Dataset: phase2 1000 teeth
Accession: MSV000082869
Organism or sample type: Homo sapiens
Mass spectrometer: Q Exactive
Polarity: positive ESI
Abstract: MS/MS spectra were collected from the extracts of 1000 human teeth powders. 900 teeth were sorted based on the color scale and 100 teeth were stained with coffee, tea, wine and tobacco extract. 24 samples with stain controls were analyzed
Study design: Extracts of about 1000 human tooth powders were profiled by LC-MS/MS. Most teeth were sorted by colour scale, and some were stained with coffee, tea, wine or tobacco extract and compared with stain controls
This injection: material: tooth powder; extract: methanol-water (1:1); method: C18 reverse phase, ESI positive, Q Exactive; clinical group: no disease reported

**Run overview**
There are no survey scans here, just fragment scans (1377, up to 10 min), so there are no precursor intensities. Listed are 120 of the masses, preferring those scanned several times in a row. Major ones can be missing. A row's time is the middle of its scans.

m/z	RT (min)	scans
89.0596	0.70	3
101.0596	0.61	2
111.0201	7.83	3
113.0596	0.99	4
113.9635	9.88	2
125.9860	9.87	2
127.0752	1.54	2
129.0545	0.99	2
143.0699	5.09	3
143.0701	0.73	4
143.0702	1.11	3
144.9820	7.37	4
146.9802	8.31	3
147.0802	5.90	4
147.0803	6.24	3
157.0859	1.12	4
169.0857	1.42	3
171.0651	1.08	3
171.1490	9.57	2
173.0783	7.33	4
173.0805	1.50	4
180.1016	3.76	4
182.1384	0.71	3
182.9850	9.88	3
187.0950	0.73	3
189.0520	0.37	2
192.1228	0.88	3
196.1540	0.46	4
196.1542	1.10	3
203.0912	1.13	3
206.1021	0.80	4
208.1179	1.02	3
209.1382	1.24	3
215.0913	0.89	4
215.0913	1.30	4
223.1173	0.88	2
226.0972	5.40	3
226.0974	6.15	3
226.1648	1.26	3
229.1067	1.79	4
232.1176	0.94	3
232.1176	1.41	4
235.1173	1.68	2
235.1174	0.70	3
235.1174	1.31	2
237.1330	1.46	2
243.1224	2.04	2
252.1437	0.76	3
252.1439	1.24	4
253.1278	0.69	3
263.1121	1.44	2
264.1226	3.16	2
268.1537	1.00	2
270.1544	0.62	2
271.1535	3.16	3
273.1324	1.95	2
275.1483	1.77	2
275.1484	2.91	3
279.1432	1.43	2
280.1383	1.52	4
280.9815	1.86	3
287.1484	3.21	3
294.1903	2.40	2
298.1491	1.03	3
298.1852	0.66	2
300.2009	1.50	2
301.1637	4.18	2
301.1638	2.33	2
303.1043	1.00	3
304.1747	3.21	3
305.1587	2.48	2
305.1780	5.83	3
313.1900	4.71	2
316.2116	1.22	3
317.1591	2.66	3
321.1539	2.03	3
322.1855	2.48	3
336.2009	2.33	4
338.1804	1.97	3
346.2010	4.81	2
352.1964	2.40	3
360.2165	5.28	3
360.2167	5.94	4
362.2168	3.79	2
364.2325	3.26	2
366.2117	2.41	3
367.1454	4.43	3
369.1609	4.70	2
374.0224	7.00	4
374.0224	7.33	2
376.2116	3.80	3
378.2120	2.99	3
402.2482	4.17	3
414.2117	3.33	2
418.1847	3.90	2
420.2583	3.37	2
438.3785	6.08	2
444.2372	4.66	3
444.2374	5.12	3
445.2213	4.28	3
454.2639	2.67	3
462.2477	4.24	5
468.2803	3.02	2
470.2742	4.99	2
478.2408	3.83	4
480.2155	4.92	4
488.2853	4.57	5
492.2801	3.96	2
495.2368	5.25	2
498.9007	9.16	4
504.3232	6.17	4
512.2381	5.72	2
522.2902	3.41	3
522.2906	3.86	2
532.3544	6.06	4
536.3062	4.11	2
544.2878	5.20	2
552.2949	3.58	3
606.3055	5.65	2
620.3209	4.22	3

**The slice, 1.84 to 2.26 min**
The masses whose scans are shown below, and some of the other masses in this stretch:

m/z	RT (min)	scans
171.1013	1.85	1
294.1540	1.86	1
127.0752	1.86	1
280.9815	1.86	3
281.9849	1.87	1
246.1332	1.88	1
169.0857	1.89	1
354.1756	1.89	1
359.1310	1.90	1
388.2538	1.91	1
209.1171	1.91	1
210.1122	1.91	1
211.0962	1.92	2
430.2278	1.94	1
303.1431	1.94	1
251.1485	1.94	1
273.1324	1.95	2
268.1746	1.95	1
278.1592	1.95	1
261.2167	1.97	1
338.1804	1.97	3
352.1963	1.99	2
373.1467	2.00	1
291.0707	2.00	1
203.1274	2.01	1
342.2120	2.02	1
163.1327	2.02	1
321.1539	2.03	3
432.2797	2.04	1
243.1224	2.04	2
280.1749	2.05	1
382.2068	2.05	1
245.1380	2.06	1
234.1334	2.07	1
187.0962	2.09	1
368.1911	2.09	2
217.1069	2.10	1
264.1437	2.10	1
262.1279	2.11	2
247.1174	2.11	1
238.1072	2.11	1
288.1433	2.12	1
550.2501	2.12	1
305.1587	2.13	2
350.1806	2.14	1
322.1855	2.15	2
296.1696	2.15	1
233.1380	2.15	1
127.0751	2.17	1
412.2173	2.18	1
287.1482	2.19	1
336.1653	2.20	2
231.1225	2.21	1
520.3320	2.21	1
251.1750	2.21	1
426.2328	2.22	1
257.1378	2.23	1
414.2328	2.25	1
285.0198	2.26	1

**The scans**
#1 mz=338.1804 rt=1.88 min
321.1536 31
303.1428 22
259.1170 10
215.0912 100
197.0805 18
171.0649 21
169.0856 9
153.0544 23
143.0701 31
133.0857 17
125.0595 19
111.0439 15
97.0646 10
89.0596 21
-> Likely formula C14H24O8 ([M+NH4]+, ion C14H28NO8+). Confidence 0.98.
Fragment ions: m/z 89.0596 C4H9O2+; m/z 97.0646 C6H9O+; m/z 111.0439 C6H7O2+; m/z 125.0595 C7H9O2+; m/z 133.0857 C6H13O3+; m/z 143.0701 C7H11O3+; m/z 153.0544 C8H9O3+; m/z 169.0856 C9H13O3+; m/z 171.0649 C8H11O4+; m/z 259.1170 C12H19O6+; m/z 303.1428 C14H23O7+ (loss of H2O + NH3); m/z 321.1536 C14H25O8+ (loss of NH3)

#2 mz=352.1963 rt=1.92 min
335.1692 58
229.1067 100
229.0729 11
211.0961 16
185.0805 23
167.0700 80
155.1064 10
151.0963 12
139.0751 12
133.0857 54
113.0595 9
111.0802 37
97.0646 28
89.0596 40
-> Neutral losses: NH3 to 335.1692. Tentative formulas, best first: C15H30NO8+, score 0.86. If right, neutral C15H26O8, [M+NH4]+. Under C15H30NO8+: peaks explained: 335.1692 C15H27O8+, 185.0805 C9H13O4+, 167.0700 C9H11O3+, 155.1064 C9H15O2+, 151.0963 C6H15O4+, 139.0751 C8H11O2+, 133.0857 C6H13O3+, 113.0595 C6H9O2+, 111.0802 C7H11O+, 97.0646 C6H9O+, 89.0596 C4H9O2+.

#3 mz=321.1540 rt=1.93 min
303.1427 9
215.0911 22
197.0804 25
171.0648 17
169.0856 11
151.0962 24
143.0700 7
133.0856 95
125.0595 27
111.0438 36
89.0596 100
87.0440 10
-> Elutes with scan 1, and the two masses fit one molecule, C14H24O8, as [M+NH4]+ there and [M+H]+ here. That would make the ion C14H25O8+.
Fragment ions: m/z 87.0440 C4H7O2+; m/z 89.0596 C4H9O2+; m/z 111.0438 C6H7O2+; m/z 125.0595 C7H9O2+; m/z 133.0856 C6H13O3+; m/z 143.0700 C7H11O3+; m/z 151.0962 C6H15O4+; m/z 169.0856 C9H13O3+; m/z 171.0648 C8H11O4+; m/z 215.0911 C10H15O5+; m/z 303.1427 C14H23O7+ (loss of H2O)

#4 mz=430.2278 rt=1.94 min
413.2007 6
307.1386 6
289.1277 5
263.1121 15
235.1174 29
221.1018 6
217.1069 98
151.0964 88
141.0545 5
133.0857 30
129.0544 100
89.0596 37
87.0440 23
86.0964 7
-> Tentative formulas, best first: C17H36NO11+, score 0.84. Under C17H36NO11+: peaks explained: 413.2007 C17H33O11+, 235.1174 C10H19O6+, 221.1018 C9H17O6+, 217.1069 C10H17O5+, 151.0964 C6H15O4+, 141.0545 C7H9O3+, 133.0857 C6H13O3+, 129.0544 C6H9O3+, 89.0596 C4H9O2+, 87.0440 C4H7O2+.

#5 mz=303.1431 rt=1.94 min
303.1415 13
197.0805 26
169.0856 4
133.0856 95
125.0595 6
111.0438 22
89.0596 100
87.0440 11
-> Elutes with scan 1, and the two masses fit one molecule, C14H24O8, as [M+NH4]+ there and [M+H-H2O]+ here. So this ion is probably C14H23O7+.
Fragment ions: m/z 87.0440 C4H7O2+; m/z 89.0596 C4H9O2+; m/z 111.0438 C6H7O2+; m/z 125.0595 C7H9O2+; m/z 133.0856 C6H13O3+; m/z 169.0856 C9H13O3+; m/z 197.0805 C10H13O4+; m/z 303.1415 precursor

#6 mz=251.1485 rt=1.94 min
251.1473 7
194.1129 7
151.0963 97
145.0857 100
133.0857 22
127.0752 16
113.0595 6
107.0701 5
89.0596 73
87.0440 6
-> Likely formula C11H22O6 ([M+H]+, ion C11H23O6+). Confidence 0.97.
Fragment ions: m/z 87.0440 C4H7O2+; m/z 89.0596 C4H9O2+; m/z 107.0701 C4H11O3+; m/z 113.0595 C6H9O2+; m/z 127.0752 C7H11O2+; m/z 133.0857 C6H13O3+; m/z 145.0857 C7H13O3+; m/z 151.0963 C6H15O4+; m/z 251.1473 precursor

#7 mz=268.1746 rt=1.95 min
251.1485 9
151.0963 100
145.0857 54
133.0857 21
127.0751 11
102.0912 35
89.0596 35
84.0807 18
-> Appears at about the same time as scan 6, and together they fit one molecule, C11H22O6, as [M+H]+ there and [M+NH4]+ here. The ion is then C11H26NO6+.
Fragment ions: m/z 84.0807 C5H10N+; m/z 89.0596 C4H9O2+; m/z 102.0912 C5H12NO+; m/z 127.0751 C7H11O2+; m/z 133.0857 C6H13O3+; m/z 145.0857 C7H13O3+; m/z 151.0963 C6H15O4+; m/z 251.1485 C11H23O6+ (loss of NH3)

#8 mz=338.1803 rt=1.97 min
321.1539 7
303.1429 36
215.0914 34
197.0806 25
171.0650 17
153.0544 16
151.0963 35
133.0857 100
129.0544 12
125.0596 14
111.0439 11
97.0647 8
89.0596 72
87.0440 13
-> Likely formula C14H24O8 ([M+NH4]+, ion C14H28NO8+). Confidence 0.99.
Fragment ions: m/z 87.0440 C4H7O2+; m/z 89.0596 C4H9O2+; m/z 97.0647 C6H9O+; m/z 111.0439 C6H7O2+; m/z 125.0596 C7H9O2+; m/z 129.0544 C6H9O3+; m/z 133.0857 C6H13O3+; m/z 151.0963 C6H15O4+; m/z 153.0544 C8H9O3+; m/z 171.0650 C8H11O4+; m/z 303.1429 C14H23O7+ (loss of H2O + NH3); m/z 321.1539 C14H25O8+ (loss of NH3)

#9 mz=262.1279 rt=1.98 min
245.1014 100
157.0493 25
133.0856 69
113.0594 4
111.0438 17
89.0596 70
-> Composition C11H20NO6+; not identified further. Confidence 0.98.
Fragment ions: m/z 89.0596 C4H9O2+; m/z 111.0438 C6H7O2+; m/z 113.0594 C6H9O2+; m/z 133.0856 C6H13O3+; m/z 157.0493 C7H9O4+; m/z 245.1014 C11H17O6+ (loss of NH3)

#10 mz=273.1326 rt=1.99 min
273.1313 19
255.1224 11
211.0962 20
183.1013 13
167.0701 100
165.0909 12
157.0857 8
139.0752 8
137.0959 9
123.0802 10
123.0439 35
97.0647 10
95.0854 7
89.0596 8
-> Tentative composition C13H21O6+. Confidence 0.84.
Fragment ions: m/z 89.0596 C4H9O2+; m/z 95.0854 C7H11+; m/z 97.0647 C6H9O+; m/z 123.0439 C7H7O2+; m/z 123.0802 C8H11O+; m/z 137.0959 C9H13O+; m/z 139.0752 C8H11O2+; m/z 157.0857 C8H13O3+; m/z 165.0909 C10H13O2+; m/z 167.0701 C9H11O3+; m/z 183.1013 C10H15O3+ (loss of C3H6O3); m/z 211.0962 C11H15O4+ (loss of C2H6O2); m/z 255.1224 C13H19O5+ (loss of H2O); m/z 273.1313 precursor

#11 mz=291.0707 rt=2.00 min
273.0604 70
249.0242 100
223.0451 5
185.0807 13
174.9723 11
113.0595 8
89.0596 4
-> Formula only (level 4): ion C11H15O9+; adduct uncertain.
Fragment ions: m/z 89.0596 C4H9O2+; m/z 113.0595 C6H9O2+; m/z 185.0807 C9H13O4+; m/z 223.0451 C7H11O8+ (loss of C4H4O); m/z 249.0242 C8H9O9+ (loss of C3H6); m/z 273.0604 C11H13O8+ (loss of H2O)

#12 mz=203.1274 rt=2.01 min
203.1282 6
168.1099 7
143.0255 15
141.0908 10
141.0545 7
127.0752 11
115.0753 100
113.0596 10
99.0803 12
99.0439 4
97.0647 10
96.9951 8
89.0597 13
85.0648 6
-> Likely formula C10H18O4 ([M+H]+, ion C10H19O4+). Confidence 0.71.
Ranked candidates for C10H18O4 [M+H]+: 0.19 1,2-bis(2-ethenoxyethoxy)ethane, C=COCCOCCOCCOC=C; 0.81 something else
Fragment ions: m/z 85.0648 C5H9O+; m/z 89.0597 C4H9O2+; m/z 97.0647 C6H9O+; m/z 99.0439 C5H7O2+; m/z 99.0803 C6H11O+; m/z 113.0596 C6H9O2+ (loss of C4H10O2); m/z 115.0753 C6H11O2+ (loss of C4H8O2); m/z 127.0752 C7H11O2+ (loss of C3H8O2); m/z 141.0545 C7H9O3+; m/z 141.0908 C8H13O2+ (loss of C2H6O2); m/z 203.1282 precursor

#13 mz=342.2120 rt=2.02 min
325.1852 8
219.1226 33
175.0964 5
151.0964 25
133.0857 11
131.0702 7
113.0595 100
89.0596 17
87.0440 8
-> Tentative composition C14H32NO8+. The call may need more than this one scan. Confidence 0.54.
Fragment ions: m/z 87.0440 C4H7O2+; m/z 89.0596 C4H9O2+; m/z 113.0595 C6H9O2+; m/z 131.0702 C6H11O3+; m/z 133.0857 C6H13O3+; m/z 151.0964 C6H15O4+; m/z 175.0964 C8H15O4+; m/z 325.1852 C14H29O8+ (loss of NH3)

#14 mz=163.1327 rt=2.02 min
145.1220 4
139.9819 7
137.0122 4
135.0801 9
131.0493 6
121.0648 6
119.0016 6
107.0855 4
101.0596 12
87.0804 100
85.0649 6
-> Likely formula C8H18O3 ([M+H]+, ion C8H19O3+). Confidence 0.88.
Fragment ions: m/z 85.0649 C5H9O+; m/z 87.0804 C5H11O+ (loss of C3H8O2); m/z 101.0596 C5H9O2+; m/z 145.1220 C8H17O2+ (loss of H2O)

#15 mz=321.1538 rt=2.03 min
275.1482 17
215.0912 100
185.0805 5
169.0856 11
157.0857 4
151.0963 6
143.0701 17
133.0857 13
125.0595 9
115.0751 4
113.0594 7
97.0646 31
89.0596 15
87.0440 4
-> Elutes with scan 1, and the two masses fit one molecule, C14H24O8, as [M+NH4]+ there and [M+H]+ here. So this ion is probably C14H25O8+.
Fragment ions: m/z 87.0440 C4H7O2+; m/z 89.0596 C4H9O2+; m/z 97.0646 C6H9O+; m/z 113.0594 C6H9O2+; m/z 115.0751 C6H11O2+; m/z 125.0595 C7H9O2+; m/z 133.0857 C6H13O3+; m/z 143.0701 C7H11O3+; m/z 151.0963 C6H15O4+; m/z 157.0857 C8H13O3+; m/z 169.0856 C9H13O3+; m/z 185.0805 C9H13O4+; m/z 215.0912 C10H15O5+; m/z 275.1482 C13H23O6+ (loss of CH2O2)

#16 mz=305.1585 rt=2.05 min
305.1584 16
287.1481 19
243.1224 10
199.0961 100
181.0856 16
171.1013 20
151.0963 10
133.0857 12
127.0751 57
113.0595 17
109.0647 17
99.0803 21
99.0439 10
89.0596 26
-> Likely formula C14H24O7 ([M+H]+, ion C14H25O7+). Confidence 0.74.
Fragment ions: m/z 89.0596 C4H9O2+; m/z 99.0439 C5H7O2+; m/z 99.0803 C6H11O+; m/z 109.0647 C7H9O+; m/z 113.0595 C6H9O2+; m/z 127.0751 C7H11O2+; m/z 133.0857 C6H13O3+; m/z 151.0963 C6H15O4+; m/z 171.1013 C9H15O3+; m/z 199.0961 C10H15O4+; m/z 243.1224 C12H19O5+ (loss of C2H6O2); m/z 287.1481 C14H23O6+ (loss of H2O); m/z 305.1584 precursor

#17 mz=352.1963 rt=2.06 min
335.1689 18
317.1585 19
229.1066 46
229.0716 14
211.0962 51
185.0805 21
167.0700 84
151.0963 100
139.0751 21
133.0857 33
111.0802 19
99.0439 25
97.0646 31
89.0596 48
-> Neutral losses: NH3 to 335.1689, H2O + NH3 to 317.1585. Tentative formulas, best first: C15H30NO8+, score 0.81. If right, neutral C15H26O8, [M+NH4]+. Under C15H30NO8+: assigned product ions: 335.1689 C15H27O8+, 317.1585 C15H25O7+, 185.0805 C9H13O4+, 167.0700 C9H11O3+, 151.0963 C6H15O4+, 139.0751 C8H11O2+, 133.0857 C6H13O3+, 111.0802 C7H11O+, 99.0439 C5H7O2+, 97.0646 C6H9O+, 89.0596 C4H9O2+.

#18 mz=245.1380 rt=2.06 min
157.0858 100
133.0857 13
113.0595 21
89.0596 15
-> Tentative composition C12H21O5+. Confidence 0.64.
Fragment ions: m/z 89.0596 C4H9O2+; m/z 113.0595 C6H9O2+; m/z 133.0857 C6H13O3+; m/z 157.0858 C8H13O3+ (loss of C4H8O2)

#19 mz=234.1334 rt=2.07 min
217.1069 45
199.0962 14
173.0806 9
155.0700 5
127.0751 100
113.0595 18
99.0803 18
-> Likely formula C10H16O5 ([M+NH4]+, ion C10H20NO5+). Confidence 0.96.
Fragment ions: m/z 99.0803 C6H11O+; m/z 113.0595 C6H9O2+; m/z 127.0751 C7H11O2+; m/z 155.0700 C8H11O3+; m/z 173.0806 C8H13O4+ (loss of C2H7NO); m/z 199.0962 C10H15O4+ (loss of H2O + NH3); m/z 217.1069 C10H17O5+ (loss of NH3)

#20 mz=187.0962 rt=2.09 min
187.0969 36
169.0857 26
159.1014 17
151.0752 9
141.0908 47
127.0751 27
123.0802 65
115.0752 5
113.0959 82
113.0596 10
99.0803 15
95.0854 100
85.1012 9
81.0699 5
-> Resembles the [M+H]+ spectrum of Hydroxyphenyllactic acid (O=C(O)C(O)Cc1ccc(O)cc1, m/z 183.0652); the precursor differs by +H4. (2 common, 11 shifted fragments) That gives C9H14O4 ([M+H]+). The link is tentative.
Fragment ions: m/z 81.0699 C6H9+; m/z 85.1012 C6H13+; m/z 95.0854 C7H11+ (loss of C2H4O4); m/z 99.0803 C6H11O+ (loss of C3H4O3); m/z 113.0596 C6H9O2+ (loss of C3H6O2); m/z 113.0959 C7H13O+ (loss of C2H2O3); m/z 123.0802 C8H11O+ (loss of CH2O2 + H2O); m/z 127.0751 C7H11O2+ (loss of C2H4O2); m/z 141.0908 C8H13O2+ (loss of CH2O2); m/z 151.0752 C9H11O2+ (loss of 2 H2O); m/z 169.0857 C9H13O3+ (loss of H2O); m/z 187.0969 precursor

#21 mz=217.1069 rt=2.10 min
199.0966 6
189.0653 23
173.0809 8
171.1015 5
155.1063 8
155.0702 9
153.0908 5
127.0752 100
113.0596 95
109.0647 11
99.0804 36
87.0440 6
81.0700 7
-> Comes out with scan 19, and together they fit one molecule, C10H16O5, as [M+NH4]+ there and [M+H]+ here. That would make the ion C10H17O5+.
Fragment ions: m/z 81.0700 C6H9+; m/z 87.0440 C4H7O2+; m/z 99.0804 C6H11O+; m/z 109.0647 C7H9O+; m/z 113.0596 C6H9O2+; m/z 127.0752 C7H11O2+ (loss of C3H6O3); m/z 153.0908 C9H13O2+ (loss of CH2O2 + H2O); m/z 155.0702 C8H11O3+ (loss of C2H6O2); m/z 155.1063 C9H15O2+ (loss of CH2O3); m/z 171.1015 C9H15O3+ (loss of CH2O2); m/z 173.0809 C8H13O4+ (loss of C2H4O); m/z 199.0966 C10H15O4+ (loss of H2O)

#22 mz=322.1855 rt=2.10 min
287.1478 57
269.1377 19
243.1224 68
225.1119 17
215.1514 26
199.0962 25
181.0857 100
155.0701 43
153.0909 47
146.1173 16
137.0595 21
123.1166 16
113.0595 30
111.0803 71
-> Tentative composition C14H28NO7+. Another ion of the same compound would help confirm this. Confidence 0.63.
Fragment ions: m/z 111.0803 C7H11O+; m/z 113.0595 C6H9O2+; m/z 123.1166 C9H15+; m/z 137.0595 C8H9O2+; m/z 153.0909 C9H13O2+; m/z 155.0701 C8H11O3+; m/z 225.1119 C12H17O4+; m/z 243.1224 C12H19O5+; m/z 269.1377 C14H21O5+ (loss of 2 H2O + NH3); m/z 287.1478 C14H23O6+ (loss of H2O + NH3)

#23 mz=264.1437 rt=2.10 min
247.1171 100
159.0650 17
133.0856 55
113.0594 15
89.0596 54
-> Composition C11H22NO6+; not identified further. Confidence 0.97.
Fragment ions: m/z 89.0596 C4H9O2+; m/z 113.0594 C6H9O2+; m/z 133.0856 C6H13O3+; m/z 159.0650 C7H11O4+; m/z 247.1171 C11H19O6+ (loss of NH3)

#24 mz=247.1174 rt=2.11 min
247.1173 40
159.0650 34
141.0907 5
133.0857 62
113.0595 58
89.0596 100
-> Tentative composition C11H19O6+. Confidence 0.60.
Fragment ions: m/z 89.0596 C4H9O2+; m/z 113.0595 C6H9O2+; m/z 133.0857 C6H13O3+; m/z 141.0907 C8H13O2+; m/z 159.0650 C7H11O4+ (loss of C4H8O2); m/z 247.1173 precursor

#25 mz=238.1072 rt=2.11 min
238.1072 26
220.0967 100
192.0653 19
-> Likely formula C12H15NO4 ([M+H]+, ion C12H16NO4+). Confidence 0.85.
Fragment ions: m/z 192.0653 C10H10NO3+ (loss of C2H6O); m/z 220.0967 C12H14NO3+ (loss of H2O); m/z 238.1072 precursor

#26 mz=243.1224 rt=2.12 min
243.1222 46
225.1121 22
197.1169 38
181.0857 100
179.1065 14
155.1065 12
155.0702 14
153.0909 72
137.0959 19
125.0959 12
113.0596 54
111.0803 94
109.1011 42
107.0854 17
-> Composition C12H19O5+; not identified further. Confidence 0.99.
Fragment ions: m/z 107.0854 C8H11+; m/z 109.1011 C8H13+; m/z 111.0803 C7H11O+; m/z 113.0596 C6H9O2+; m/z 125.0959 C8H13O+; m/z 137.0959 C9H13O+; m/z 153.0909 C9H13O2+ (loss of C3H6O3); m/z 155.0702 C8H11O3+ (loss of C4H8O2); m/z 155.1065 C9H15O2+ (loss of C3H4O3); m/z 179.1065 C11H15O2+ (loss of CH2O2 + H2O); m/z 181.0857 C10H13O3+ (loss of C2H6O2); m/z 197.1169 C11H17O3+ (loss of CH2O2); m/z 225.1121 C12H17O4+ (loss of H2O); m/z 243.1222 precursor

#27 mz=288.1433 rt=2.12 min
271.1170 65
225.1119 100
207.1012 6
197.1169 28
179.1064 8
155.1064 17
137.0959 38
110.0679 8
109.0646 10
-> Likely formula C13H18O6 ([M+NH4]+, ion C13H22NO6+). Confidence 0.96.
Fragment ions: m/z 109.0646 C7H9O+; m/z 137.0959 C9H13O+; m/z 155.1064 C9H15O2+; m/z 179.1064 C11H15O2+; m/z 197.1169 C11H17O3+ (loss of C2H5NO3); m/z 207.1012 C12H15O3+; m/z 225.1119 C12H17O4+ (loss of CH5NO2); m/z 271.1170 C13H19O6+ (loss of NH3)

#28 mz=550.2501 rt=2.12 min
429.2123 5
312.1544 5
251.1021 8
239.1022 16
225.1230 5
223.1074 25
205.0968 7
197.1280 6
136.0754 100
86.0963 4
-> Likely formula C25H35N5O9 ([M+H]+, ion C25H36N5O9+). Confidence 0.99. Class: Polypeptides.
Ranked candidates for C25H35N5O9 [M+H]+: 0.12 CC(C)CC(NC(=O)C1CCC(=O)N1)C(=O)NC(CO)C(=O)NC(Cc1ccc(O)cc1)C(=O)NCC(=O)O (in silico); 0.04 CCC(C)C(NC(=O)C1CCC(=O)N1)C(=O)NC(CO)C(=O)NC(Cc1ccc(O)cc1)C(=O)NCC(=O)O (in silico); 0.84 something else
Fragment ions: m/z 86.0963 C5H12N+; m/z 136.0754 C8H10NO+; m/z 197.1280 C10H17N2O2+; m/z 205.0968 C11H13N2O2+; m/z 223.1074 C11H15N2O3+; m/z 225.1230 C11H17N2O3+; m/z 239.1022 C11H15N2O4+; m/z 251.1021 C12H15N2O4+; m/z 312.1544 C14H22N3O5+

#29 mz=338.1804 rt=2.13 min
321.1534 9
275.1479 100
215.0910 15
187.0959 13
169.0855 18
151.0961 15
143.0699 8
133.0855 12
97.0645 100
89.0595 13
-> Likely formula C14H24O8 ([M+NH4]+, ion C14H28NO8+). Confidence 0.99.
Fragment ions: m/z 89.0595 C4H9O2+; m/z 97.0645 C6H9O+; m/z 133.0855 C6H13O3+; m/z 143.0699 C7H11O3+; m/z 151.0961 C6H15O4+; m/z 169.0855 C9H13O3+; m/z 187.0959 C9H15O4+; m/z 275.1479 C13H23O6+ (loss of CH5NO2); m/z 321.1534 C14H25O8+ (loss of NH3)

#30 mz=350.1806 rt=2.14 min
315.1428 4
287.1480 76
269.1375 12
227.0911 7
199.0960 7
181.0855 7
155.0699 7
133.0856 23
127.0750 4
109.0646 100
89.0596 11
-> Likely formula C15H24O8 ([M+NH4]+, ion C15H28NO8+). Confidence 0.95.
Fragment ions: m/z 89.0596 C4H9O2+; m/z 109.0646 C7H9O+; m/z 127.0750 C7H11O2+; m/z 133.0856 C6H13O3+; m/z 155.0699 C8H11O3+; m/z 181.0855 C10H13O3+; m/z 199.0960 C10H15O4+; m/z 269.1375 C14H21O5+; m/z 287.1480 C14H23O6+ (loss of CH5NO2); m/z 315.1428 C15H23O7+ (loss of H2O + NH3)

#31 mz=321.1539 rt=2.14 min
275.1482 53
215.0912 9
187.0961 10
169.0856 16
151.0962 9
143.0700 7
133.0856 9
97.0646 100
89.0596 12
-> This mass peaks at the same time as that of scan 1, and the two masses fit one molecule, C14H24O8, as [M+NH4]+ there and [M+H]+ here. The ion is then C14H25O8+.
Fragment ions: m/z 89.0596 C4H9O2+; m/z 97.0646 C6H9O+; m/z 133.0856 C6H13O3+; m/z 143.0700 C7H11O3+; m/z 151.0962 C6H15O4+; m/z 169.0856 C9H13O3+; m/z 187.0961 C9H15O4+; m/z 215.0912 C10H15O5+; m/z 275.1482 C13H23O6+ (loss of CH2O2)

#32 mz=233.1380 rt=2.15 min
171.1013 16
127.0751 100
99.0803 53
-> Likely formula C11H20O5 ([M+H]+, ion C11H21O5+). Confidence 0.99.
Ranked candidates for C11H20O5 [M+H]+: 0.45 2-(2-hydroxyethoxy)ethyl 6-oxoheptanoate, CC(=O)CCCCC(=O)OCCOCCO; 0.55 something else
Fragment ions: m/z 99.0803 C6H11O+; m/z 127.0751 C7H11O2+; m/z 171.1013 C9H15O3+ (loss of C2H6O2)

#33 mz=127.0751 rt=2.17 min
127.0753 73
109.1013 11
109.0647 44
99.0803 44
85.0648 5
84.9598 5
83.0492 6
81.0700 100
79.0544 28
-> Composition C7H11O2+; not identified further. Possibly formed in the source. Confidence 1.00.
Fragment ions: m/z 79.0544 C6H7+ (loss of CH4O2); m/z 81.0700 C6H9+ (loss of CH2O2); m/z 83.0492 C5H7O+ (loss of C2H4O); m/z 85.0648 C5H9O+ (loss of C2H2O); m/z 99.0803 C6H11O+ (loss of CO); m/z 109.0647 C7H9O+ (loss of H2O); m/z 127.0753 precursor

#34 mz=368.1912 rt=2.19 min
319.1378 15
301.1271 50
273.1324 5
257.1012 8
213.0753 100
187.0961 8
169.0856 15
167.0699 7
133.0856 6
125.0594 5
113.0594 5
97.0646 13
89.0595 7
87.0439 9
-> Tentative composition C15H30NO9+. A better scan would help confirm this. Much of the strong signal is not assigned to this ion.

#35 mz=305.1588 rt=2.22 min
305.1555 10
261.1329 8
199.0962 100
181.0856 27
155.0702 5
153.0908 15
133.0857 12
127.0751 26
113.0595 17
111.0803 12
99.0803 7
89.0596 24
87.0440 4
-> Likely formula C14H24O7 ([M+H]+, ion C14H25O7+). Confidence 0.72.
Fragment ions: m/z 87.0440 C4H7O2+; m/z 89.0596 C4H9O2+; m/z 99.0803 C6H11O+; m/z 111.0803 C7H11O+; m/z 113.0595 C6H9O2+; m/z 127.0751 C7H11O2+; m/z 133.0857 C6H13O3+; m/z 153.0908 C9H13O2+; m/z 155.0702 C8H11O3+; m/z 199.0962 C10H15O4+; m/z 261.1329 C12H21O6+ (loss of C2H4O); m/z 305.1555 precursor

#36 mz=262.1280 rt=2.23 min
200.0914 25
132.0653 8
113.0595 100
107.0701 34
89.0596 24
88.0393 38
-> Likely formula C11H19NO6 ([M+H]+, ion C11H20NO6+). Confidence 0.94.
Ranked candidates for C11H19NO6 [M+H]+: 0.16 C=C(C)C(=O)OCCNC(=O)OCCOCCO (in silico); 0.84 something else
Fragment ions: m/z 88.0393 C3H6NO2+; m/z 89.0596 C4H9O2+; m/z 107.0701 C4H11O3+; m/z 113.0595 C6H9O2+; m/z 132.0653 C5H10NO3+; m/z 200.0914 C9H14NO4+ (loss of C2H6O2)

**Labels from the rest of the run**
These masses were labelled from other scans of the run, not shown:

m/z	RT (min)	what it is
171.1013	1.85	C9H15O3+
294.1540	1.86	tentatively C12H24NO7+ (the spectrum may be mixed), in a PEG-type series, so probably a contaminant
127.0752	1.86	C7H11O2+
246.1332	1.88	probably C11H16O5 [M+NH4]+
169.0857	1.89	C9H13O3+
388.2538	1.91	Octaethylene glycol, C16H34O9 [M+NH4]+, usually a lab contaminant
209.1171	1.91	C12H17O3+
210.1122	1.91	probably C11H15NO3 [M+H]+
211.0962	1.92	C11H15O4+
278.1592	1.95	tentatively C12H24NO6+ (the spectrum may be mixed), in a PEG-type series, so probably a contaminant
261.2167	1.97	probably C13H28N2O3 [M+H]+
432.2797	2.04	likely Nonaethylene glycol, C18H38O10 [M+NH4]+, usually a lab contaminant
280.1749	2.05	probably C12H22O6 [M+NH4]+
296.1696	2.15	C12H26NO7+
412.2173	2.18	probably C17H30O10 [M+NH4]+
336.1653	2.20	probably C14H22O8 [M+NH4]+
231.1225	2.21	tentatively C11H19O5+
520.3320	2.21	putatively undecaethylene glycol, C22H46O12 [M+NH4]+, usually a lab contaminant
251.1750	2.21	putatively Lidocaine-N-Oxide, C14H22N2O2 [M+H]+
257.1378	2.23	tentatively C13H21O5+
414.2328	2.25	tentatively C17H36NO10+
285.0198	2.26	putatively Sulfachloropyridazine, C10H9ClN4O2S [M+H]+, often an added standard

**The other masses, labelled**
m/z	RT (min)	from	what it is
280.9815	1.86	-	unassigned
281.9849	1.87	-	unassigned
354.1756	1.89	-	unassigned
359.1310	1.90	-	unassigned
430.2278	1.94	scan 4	unassigned
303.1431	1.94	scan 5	tentatively C14H23O7+
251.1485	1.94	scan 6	probably C11H22O6 [M+H]+
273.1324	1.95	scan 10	tentatively C13H21O6+
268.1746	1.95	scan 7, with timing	probably [M+NH4]+ of the molecule that gives 251.1485 (C11H22O6)
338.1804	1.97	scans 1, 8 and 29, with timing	probably [M+NH4]+ of the molecule that gives 321.1539 (C14H24O8)
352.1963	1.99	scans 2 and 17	unassigned
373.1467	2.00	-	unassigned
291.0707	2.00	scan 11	C11H15O9+
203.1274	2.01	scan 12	probably C10H18O4 [M+H]+
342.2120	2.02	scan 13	tentatively C14H32NO8+
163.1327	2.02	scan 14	probably C8H18O3 [M+H]+
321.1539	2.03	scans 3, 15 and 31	probably C14H24O8 [M+H]+
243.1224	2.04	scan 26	C12H19O5+
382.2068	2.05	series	likely a PEG-type polymer or detergent, one of a series with steps of C2H4O
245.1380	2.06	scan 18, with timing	probably [M+H-H2O]+ of the molecule that gives 280.1749 (C12H22O6)
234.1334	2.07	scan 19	probably C10H16O5 [M+NH4]+, in a PEG-type series, so probably a contaminant
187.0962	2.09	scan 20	probably C9H14O4 [M+H]+
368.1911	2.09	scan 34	tentatively C15H30NO9+ (the spectrum may be mixed)
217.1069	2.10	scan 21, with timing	probably [M+H]+ of the molecule that gives 234.1334 (C10H16O5), in a PEG-type series, so probably a contaminant
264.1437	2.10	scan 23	C11H22NO6+
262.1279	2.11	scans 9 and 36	probably C11H19NO6 [M+H]+
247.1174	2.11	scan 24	tentatively C11H19O6+
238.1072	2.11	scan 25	probably C12H15NO4 [M+H]+
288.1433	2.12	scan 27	probably C13H18O6 [M+NH4]+
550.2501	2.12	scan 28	probably C25H35N5O9 [M+H]+
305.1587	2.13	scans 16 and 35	probably C14H24O7 [M+H]+
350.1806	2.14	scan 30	probably C15H24O8 [M+NH4]+
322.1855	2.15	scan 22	tentatively C14H28NO7+, in a PEG-type series, so probably a contaminant
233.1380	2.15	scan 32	probably C11H20O5 [M+H]+
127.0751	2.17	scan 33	C7H11O2+
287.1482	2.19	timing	probably [M+H-H2O]+ of the molecule that gives 305.1587 (C14H24O7)
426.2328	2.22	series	likely a PEG-type polymer or detergent, one of a series with steps of C2H4O

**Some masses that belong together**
- At 1.94 min, 2 masses probably come from one molecule, C11H22O6: 251.1485 [M+H]+ and 268.1746 [M+NH4]+.
- At 2.03 min, 2 masses probably come from one molecule, C14H24O8: 321.1539 [M+H]+ and 338.1804 [M+NH4]+.
- At 2.05 min, 2 masses probably come from one molecule, C12H22O6: 280.1749 [M+NH4]+ and 245.1380 [M+H-H2O]+.
- At 2.07 min, 2 masses probably come from one molecule, C10H16O5, in a PEG-type series, so probably a contaminant: 234.1334 [M+NH4]+ and 217.1069 [M+H]+.
- At 2.13 min, 2 masses probably come from one molecule, C14H24O7: 305.1587 [M+H]+ and 287.1482 [M+H-H2O]+.